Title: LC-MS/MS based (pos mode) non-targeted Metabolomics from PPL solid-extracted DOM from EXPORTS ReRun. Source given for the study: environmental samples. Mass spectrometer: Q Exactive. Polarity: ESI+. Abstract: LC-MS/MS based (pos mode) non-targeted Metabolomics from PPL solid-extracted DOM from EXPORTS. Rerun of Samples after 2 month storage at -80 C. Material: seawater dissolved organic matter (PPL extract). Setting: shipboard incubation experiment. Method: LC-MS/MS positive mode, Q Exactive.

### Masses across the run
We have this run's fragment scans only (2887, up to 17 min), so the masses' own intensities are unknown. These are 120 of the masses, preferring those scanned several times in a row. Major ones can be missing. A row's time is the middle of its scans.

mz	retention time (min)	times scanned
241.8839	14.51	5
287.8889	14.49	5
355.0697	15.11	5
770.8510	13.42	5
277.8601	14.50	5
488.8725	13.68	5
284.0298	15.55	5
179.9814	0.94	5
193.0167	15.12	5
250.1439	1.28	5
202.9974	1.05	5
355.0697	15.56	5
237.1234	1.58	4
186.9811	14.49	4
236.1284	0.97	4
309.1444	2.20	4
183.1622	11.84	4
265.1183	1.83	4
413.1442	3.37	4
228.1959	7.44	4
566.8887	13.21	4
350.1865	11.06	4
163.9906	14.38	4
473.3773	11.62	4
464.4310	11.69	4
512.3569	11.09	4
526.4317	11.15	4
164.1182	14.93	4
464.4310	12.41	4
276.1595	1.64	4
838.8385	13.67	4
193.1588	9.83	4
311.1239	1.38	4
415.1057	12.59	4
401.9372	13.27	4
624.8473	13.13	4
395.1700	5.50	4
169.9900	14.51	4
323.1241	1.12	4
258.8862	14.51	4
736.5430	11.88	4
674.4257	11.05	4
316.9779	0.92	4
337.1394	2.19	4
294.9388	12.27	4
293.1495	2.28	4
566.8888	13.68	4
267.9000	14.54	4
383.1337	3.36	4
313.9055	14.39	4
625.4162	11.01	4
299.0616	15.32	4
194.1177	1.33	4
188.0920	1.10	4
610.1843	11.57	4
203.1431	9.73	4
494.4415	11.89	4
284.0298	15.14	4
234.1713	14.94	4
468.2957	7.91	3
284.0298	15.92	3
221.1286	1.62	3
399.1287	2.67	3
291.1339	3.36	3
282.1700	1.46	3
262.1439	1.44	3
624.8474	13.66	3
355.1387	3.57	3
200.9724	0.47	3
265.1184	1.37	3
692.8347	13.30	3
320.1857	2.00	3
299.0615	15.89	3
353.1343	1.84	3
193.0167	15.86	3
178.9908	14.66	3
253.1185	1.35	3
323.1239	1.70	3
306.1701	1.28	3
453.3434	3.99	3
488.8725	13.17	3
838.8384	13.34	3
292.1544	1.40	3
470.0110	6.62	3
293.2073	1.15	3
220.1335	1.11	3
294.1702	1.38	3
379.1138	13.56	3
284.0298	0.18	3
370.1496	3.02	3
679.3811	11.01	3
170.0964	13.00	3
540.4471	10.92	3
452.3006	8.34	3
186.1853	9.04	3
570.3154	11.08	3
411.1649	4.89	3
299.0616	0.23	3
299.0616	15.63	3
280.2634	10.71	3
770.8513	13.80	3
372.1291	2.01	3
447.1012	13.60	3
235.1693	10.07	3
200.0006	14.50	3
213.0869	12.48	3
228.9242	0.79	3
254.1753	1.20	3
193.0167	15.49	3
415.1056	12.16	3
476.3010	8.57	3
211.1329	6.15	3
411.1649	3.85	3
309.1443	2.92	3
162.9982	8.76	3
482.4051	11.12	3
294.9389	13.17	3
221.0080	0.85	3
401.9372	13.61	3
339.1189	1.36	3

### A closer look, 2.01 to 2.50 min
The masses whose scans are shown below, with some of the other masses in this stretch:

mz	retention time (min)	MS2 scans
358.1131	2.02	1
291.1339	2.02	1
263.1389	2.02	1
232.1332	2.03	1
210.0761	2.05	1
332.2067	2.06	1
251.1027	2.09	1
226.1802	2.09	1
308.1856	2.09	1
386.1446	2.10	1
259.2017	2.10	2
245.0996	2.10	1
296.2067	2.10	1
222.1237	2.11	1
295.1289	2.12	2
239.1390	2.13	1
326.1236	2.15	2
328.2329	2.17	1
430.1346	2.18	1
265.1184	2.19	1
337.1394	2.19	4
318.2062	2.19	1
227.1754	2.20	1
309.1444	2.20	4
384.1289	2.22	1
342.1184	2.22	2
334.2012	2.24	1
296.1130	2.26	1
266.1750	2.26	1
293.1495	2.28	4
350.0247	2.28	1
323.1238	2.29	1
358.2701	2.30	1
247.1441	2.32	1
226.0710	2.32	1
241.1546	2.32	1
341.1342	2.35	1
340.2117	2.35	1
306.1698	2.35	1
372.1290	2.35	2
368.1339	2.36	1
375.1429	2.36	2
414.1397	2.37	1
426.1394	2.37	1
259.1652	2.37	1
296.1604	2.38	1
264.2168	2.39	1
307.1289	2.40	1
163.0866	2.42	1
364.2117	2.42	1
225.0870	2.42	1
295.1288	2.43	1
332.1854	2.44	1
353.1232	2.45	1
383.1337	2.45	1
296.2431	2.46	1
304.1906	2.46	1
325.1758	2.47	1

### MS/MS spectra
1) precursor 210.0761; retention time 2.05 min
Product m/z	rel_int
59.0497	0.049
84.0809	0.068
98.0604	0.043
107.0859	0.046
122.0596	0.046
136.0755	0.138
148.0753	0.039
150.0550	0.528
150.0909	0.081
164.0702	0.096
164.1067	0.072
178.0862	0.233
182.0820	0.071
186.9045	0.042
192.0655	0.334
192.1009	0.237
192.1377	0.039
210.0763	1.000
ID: Neutral losses: H2O to 192.0655, CH2O2 to 164.0702, C2H4O2 to 150.0550, C2H2O3 to 136.0755. Assigned ions: 192.0655 C10H10NO3+, 182.0820 C9H12NO3+, 164.0702 C9H10NO2+, 150.0550 C8H8NO2+, 136.0755 C8H10NO+, 59.0497 C3H7O+. C10H12NO4+; most likely C10H11NO4 as [M+H]+. No structure assigned. Confidence 0.83.

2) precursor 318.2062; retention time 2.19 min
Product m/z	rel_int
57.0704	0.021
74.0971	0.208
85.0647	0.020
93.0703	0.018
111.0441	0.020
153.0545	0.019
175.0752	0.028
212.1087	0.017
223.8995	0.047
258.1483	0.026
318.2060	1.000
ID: Assigned ions: 175.0752 C11H11O2+, 153.0545 C8H9O3+, 111.0441 C6H7O2+, 85.0647 C5H9O+, 74.0971 C4H12N+, 57.0704 C4H9+. Tentative composition C19H28NO3+. Confidence 0.75.

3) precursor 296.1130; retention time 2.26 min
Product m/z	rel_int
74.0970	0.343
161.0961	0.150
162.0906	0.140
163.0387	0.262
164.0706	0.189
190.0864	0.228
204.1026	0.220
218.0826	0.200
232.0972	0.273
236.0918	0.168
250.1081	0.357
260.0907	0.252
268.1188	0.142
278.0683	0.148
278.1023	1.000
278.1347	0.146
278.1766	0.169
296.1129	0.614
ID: C14H18NO6+; most likely C14H17NO6 as [M+H]+. No structure assigned. Confidence 0.84.

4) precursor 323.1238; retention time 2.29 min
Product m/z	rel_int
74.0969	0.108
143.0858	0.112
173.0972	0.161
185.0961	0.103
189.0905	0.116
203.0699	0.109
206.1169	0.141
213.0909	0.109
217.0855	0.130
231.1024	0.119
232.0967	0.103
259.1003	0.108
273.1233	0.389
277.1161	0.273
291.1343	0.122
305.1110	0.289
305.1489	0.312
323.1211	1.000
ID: By mass alone: 143.0858 C11H11+, 74.0969 C4H12N+. Formula: undetermined. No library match.

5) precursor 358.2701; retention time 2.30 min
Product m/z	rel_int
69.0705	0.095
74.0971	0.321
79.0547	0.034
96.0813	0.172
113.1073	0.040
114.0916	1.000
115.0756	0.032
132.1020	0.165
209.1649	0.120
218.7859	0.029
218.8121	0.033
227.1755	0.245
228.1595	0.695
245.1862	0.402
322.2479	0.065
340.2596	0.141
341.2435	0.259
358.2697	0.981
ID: Neutral losses: NH3 to 341.2435, H2O to 340.2596. Peaks explained: 341.2435 C18H33N2O4+, 245.1862 C12H25N2O3+, 228.1595 C12H22NO3+, 227.1755 C12H23N2O2+, 114.0916 C6H12NO+, 74.0971 C4H12N+. Likely 6-[6-(6-aminohexanoylamino)hexanoylamino]hexanoic acid, NCCCCCC(=O)NCCCCCC(=O)NCCCCCC(=O)O (C18H35N3O4, [M+H]+). Confidence 0.70.
Ranked candidates for C18H35N3O4 [M+H]+: 6-[6-(6-aminohexanoylamino)hexanoylamino]hexanoic acid, NCCCCCC(=O)NCCCCCC(=O)NCCCCCC(=O)O (70%); something else (30%)

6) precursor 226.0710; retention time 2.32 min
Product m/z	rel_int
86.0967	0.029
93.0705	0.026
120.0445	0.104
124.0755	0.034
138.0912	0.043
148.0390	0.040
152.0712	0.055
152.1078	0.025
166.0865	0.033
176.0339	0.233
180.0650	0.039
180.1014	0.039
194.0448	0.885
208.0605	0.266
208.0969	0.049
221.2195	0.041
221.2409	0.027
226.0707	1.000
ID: Assigned ions: 208.0605 C10H10NO4+, 194.0448 C9H8NO4+. C10H12NO5+; most likely C10H11NO5 as [M+H]+. No structure assigned. Confidence 0.95.

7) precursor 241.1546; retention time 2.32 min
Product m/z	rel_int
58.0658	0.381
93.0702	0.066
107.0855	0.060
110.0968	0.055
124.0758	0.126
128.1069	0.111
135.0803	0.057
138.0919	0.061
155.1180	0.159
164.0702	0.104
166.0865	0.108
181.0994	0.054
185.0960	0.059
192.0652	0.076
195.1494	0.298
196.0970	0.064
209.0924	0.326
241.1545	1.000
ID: Neutral losses: C2H7N to 196.0970, CH2O2 to 195.1494. The ion is C12H21N2O3+. A better scan would help confirm this. Confidence 0.98.

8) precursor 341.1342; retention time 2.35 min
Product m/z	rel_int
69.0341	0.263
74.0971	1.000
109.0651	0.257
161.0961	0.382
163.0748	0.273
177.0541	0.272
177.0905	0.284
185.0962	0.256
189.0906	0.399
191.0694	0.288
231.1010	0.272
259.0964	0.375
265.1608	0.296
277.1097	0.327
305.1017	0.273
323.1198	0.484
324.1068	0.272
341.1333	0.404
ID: Likely calcium adduct ion: CaC9H25N4O7+. Confidence 0.51.

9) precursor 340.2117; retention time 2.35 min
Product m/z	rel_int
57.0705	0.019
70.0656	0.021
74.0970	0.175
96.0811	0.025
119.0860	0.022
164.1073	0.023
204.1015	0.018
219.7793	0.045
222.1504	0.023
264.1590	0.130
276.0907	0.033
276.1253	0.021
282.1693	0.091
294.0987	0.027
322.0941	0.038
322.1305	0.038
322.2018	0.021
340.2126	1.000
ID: Neutral losses: H2O to 322.2018. Peaks explained: 96.0811 C6H10N+, 74.0970 C4H12N+. Tentative composition C18H30NO5+.

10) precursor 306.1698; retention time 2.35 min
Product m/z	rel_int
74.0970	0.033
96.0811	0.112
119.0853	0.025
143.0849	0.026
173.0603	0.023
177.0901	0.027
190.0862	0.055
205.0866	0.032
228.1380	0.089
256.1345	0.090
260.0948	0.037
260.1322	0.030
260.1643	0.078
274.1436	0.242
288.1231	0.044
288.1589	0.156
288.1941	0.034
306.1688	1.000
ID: Neutral losses: H2O to 288.1589, CH4O to 274.1436, CH2O2 to 260.1643. By mass alone: 96.0811 C6H10N+, 74.0970 C4H12N+. Formula: undetermined. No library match.

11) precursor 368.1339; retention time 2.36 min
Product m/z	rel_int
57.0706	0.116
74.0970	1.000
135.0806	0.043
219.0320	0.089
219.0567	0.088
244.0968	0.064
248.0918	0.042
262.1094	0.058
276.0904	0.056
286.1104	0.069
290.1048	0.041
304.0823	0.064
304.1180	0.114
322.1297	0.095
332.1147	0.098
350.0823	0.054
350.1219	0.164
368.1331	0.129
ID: Peaks explained: 74.0970 C4H12N+, 57.0706 C4H9+. The ion is C17H22NO8+. Confidence 0.97.

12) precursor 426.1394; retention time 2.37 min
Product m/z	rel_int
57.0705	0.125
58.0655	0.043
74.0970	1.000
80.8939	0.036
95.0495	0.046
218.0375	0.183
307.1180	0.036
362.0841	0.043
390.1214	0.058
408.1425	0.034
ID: Tentative composition C19H24NO10+. Another ion of the same compound would help confirm this. Confidence 0.86.

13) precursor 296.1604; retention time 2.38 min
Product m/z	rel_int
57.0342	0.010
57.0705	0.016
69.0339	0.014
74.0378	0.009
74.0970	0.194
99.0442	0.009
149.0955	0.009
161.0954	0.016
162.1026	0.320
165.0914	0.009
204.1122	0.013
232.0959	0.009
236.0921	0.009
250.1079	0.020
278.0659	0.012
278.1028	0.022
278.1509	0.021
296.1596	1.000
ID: Tentative composition C14H22N3O4+. Another ion of the same compound would help confirm this. Confidence 0.70.

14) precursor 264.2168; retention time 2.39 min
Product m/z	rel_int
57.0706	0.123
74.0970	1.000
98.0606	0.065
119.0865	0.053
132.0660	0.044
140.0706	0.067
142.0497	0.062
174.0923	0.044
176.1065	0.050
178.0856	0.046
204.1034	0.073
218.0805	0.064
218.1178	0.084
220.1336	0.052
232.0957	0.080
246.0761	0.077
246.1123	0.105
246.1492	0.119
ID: Assigned ions: 74.0970 C4H12N+, 57.0706 C4H9+. Tentative composition C13H30NO4+. Confidence 0.72.

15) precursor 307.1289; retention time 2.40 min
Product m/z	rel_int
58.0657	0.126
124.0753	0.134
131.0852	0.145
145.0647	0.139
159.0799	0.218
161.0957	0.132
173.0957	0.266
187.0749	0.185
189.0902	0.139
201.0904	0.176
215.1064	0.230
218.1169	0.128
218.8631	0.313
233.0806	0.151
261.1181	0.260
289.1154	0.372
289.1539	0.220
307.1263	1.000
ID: By mass alone: 58.0657 C3H8N+. Formula: undetermined. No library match.

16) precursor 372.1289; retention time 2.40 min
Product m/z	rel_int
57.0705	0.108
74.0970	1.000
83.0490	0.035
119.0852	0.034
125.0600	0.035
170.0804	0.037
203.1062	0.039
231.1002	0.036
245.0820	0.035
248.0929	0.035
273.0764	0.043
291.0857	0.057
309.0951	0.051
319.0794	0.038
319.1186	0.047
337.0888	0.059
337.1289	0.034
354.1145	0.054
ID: The ion is C16H22NO9+. A better scan would help confirm this. Confidence 0.93.

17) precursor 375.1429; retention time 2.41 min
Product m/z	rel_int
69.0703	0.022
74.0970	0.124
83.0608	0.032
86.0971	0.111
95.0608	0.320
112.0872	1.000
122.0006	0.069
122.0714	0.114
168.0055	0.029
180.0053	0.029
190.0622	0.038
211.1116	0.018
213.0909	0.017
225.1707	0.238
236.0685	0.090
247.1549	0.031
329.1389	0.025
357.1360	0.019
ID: By mass alone: 122.0714 C6H8N3+, 112.0872 C5H10N3+, 95.0608 C5H7N2+, 86.0971 C5H12N+, 74.0970 C4H12N+. Ranked ion formulas (unconfirmed): C15H24ClN4O5+ 0.12. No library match.

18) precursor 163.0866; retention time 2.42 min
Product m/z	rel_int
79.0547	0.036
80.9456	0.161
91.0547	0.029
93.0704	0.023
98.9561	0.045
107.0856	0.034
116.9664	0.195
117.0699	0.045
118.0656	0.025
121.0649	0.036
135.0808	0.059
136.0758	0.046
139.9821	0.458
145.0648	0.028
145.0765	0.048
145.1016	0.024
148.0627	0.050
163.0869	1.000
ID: Neutral losses: H2O to 145.0765, HCN to 136.0758. Fragments: 145.0765 C9H9N2+, 136.0758 C8H10NO+, 121.0649 C8H9O+, 107.0856 C8H11+, 91.0547 C7H7+, 79.0547 C6H7+. Tentative composition C9H11N2O+.

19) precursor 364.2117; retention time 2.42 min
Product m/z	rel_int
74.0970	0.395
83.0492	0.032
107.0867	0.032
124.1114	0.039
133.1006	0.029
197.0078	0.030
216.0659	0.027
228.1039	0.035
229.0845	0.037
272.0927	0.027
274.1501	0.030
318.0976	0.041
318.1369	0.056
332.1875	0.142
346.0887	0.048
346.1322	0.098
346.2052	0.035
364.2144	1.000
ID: Tentative composition C20H30NO5+. A better scan would help confirm this. Confidence 0.81.

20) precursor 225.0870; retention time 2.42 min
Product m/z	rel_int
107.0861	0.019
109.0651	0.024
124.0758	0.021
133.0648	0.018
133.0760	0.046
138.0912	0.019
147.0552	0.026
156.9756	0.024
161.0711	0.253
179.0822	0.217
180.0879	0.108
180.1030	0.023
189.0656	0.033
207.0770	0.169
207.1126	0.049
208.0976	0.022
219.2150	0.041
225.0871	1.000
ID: Fragment formulas: 207.0770 C10H11N2O3+, 179.0822 C9H11N2O2+, 161.0711 C9H9N2O+, 133.0760 C8H9N2+. The ion is C10H13N2O4+. Confidence 0.99.
Ranked candidates for C10H12N2O4 [M+H]+: 3-[5-(2-carboxyethyl)pyrazin-2-yl]propanoic acid, O=C(O)CCc1cnc(CCC(=O)O)cn1 (20%); something else (80%)

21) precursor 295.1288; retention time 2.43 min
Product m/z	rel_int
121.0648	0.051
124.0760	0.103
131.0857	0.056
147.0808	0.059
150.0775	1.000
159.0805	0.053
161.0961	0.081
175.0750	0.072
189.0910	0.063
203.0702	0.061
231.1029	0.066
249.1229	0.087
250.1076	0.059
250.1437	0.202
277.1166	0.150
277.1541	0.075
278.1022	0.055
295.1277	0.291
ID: Assigned product ions: 161.0961 C11H13O+, 150.0775 C5H12NO4+, 124.0760 C7H10NO+. Tentative composition C14H19N2O5+. Confidence 0.51.
Ranked candidates for C14H18N2O5 [M+H]+: NC(=O)CCC(NC(Cc1ccccc1)C(=O)O)C(=O)O (41%); something else (59%)

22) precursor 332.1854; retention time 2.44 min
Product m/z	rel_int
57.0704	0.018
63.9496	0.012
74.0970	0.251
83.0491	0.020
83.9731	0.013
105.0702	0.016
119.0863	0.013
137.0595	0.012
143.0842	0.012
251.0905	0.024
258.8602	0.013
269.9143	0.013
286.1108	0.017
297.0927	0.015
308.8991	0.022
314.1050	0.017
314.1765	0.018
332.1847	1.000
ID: Assigned product ions: 83.0491 C5H7O+, 74.0970 C4H12N+, 57.0704 C4H9+. The ion is C19H26NO4+. Confidence 0.95.

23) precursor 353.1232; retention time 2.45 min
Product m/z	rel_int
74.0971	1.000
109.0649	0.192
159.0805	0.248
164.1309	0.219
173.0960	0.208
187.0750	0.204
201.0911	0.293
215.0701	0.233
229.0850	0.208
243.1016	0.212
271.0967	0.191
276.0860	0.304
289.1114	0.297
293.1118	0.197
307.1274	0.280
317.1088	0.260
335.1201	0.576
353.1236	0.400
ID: Assigned product ions: 215.0701 C13H11O3+, 201.0911 C13H13O2+, 159.0805 C11H11O+. C17H21O8+; most likely C17H20O8 as [M+H]+. No structure assigned.

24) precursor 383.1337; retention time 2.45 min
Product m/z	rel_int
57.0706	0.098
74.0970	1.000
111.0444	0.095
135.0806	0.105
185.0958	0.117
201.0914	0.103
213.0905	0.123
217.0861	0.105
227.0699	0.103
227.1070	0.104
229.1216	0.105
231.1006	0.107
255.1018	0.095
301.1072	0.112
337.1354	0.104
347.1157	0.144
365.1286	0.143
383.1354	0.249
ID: The ion is C18H23O9+. A better scan would help confirm this.

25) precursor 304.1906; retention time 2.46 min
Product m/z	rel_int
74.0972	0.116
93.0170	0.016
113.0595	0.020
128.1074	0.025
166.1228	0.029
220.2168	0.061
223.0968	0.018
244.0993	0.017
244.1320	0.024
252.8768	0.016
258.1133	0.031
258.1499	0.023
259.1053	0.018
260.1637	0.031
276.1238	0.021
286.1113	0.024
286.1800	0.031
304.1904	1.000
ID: Neutral losses: H2O to 286.1800, C2H6O to 258.1499. Peaks explained: 286.1800 C18H24NO2+, 258.1499 C16H20NO2+, 166.1228 C10H16NO+, 128.1074 C7H14NO+, 113.0595 C6H9O2+, 74.0972 C4H12N+. Tentative composition C18H26NO3+.

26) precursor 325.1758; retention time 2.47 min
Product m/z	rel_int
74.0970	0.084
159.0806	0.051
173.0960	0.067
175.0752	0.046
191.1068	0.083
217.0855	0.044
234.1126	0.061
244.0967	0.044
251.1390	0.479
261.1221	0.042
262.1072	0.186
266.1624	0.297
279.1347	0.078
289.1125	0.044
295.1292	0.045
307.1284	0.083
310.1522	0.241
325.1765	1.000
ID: Likely calcium adduct ion: CaC10H29N4O5+. Confidence 0.70.

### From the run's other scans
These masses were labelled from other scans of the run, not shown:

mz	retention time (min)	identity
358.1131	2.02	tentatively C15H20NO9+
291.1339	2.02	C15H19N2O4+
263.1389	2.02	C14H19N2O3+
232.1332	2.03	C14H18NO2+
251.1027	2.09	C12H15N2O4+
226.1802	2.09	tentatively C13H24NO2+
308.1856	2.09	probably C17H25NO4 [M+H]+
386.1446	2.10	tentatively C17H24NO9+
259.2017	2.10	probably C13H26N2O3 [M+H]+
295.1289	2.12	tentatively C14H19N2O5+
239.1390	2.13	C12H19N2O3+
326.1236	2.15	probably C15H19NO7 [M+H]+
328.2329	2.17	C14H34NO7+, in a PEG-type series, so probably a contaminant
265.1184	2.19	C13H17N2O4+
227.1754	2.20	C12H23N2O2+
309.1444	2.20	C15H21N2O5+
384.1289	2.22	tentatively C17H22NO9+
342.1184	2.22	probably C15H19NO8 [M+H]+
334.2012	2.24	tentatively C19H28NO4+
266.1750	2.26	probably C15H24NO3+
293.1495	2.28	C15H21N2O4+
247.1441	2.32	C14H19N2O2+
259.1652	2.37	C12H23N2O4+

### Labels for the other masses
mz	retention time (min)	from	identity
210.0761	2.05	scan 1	probably C10H11NO4 [M+H]+
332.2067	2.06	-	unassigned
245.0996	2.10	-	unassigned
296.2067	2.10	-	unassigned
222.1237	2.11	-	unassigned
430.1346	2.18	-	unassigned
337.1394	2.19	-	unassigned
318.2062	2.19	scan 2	tentatively C19H28NO3+
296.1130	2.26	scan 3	probably C14H17NO6 [M+H]+
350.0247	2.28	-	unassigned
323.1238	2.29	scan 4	unassigned
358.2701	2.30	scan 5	likely 6-[6-(6-aminohexanoylamino)hexanoylamino]hexanoic acid, C18H35N3O4 [M+H]+, usually a lab contaminant
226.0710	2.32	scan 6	probably C10H11NO5 [M+H]+
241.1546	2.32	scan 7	probably C12H21N2O3+
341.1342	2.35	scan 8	probably a calcium adduct ion
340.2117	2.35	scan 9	tentatively C18H30NO5+
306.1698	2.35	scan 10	unassigned
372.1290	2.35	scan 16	probably C16H22NO9+
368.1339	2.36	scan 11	C17H22NO8+
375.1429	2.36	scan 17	unassigned
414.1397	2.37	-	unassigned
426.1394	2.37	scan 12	tentatively C19H24NO10+
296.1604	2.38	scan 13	tentatively C14H22N3O4+
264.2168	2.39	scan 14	tentatively C13H30NO4+
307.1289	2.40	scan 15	unassigned
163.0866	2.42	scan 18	tentatively C9H11N2O+
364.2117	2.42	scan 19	tentatively C20H30NO5+
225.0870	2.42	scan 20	C10H13N2O4+
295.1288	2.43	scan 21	tentatively C14H19N2O5+
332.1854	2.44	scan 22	C19H26NO4+
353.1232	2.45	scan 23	probably C17H20O8 [M+H]+
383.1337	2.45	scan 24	probably C18H23O9+
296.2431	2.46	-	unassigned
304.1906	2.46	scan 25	tentatively C18H26NO3+
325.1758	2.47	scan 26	probably a calcium adduct ion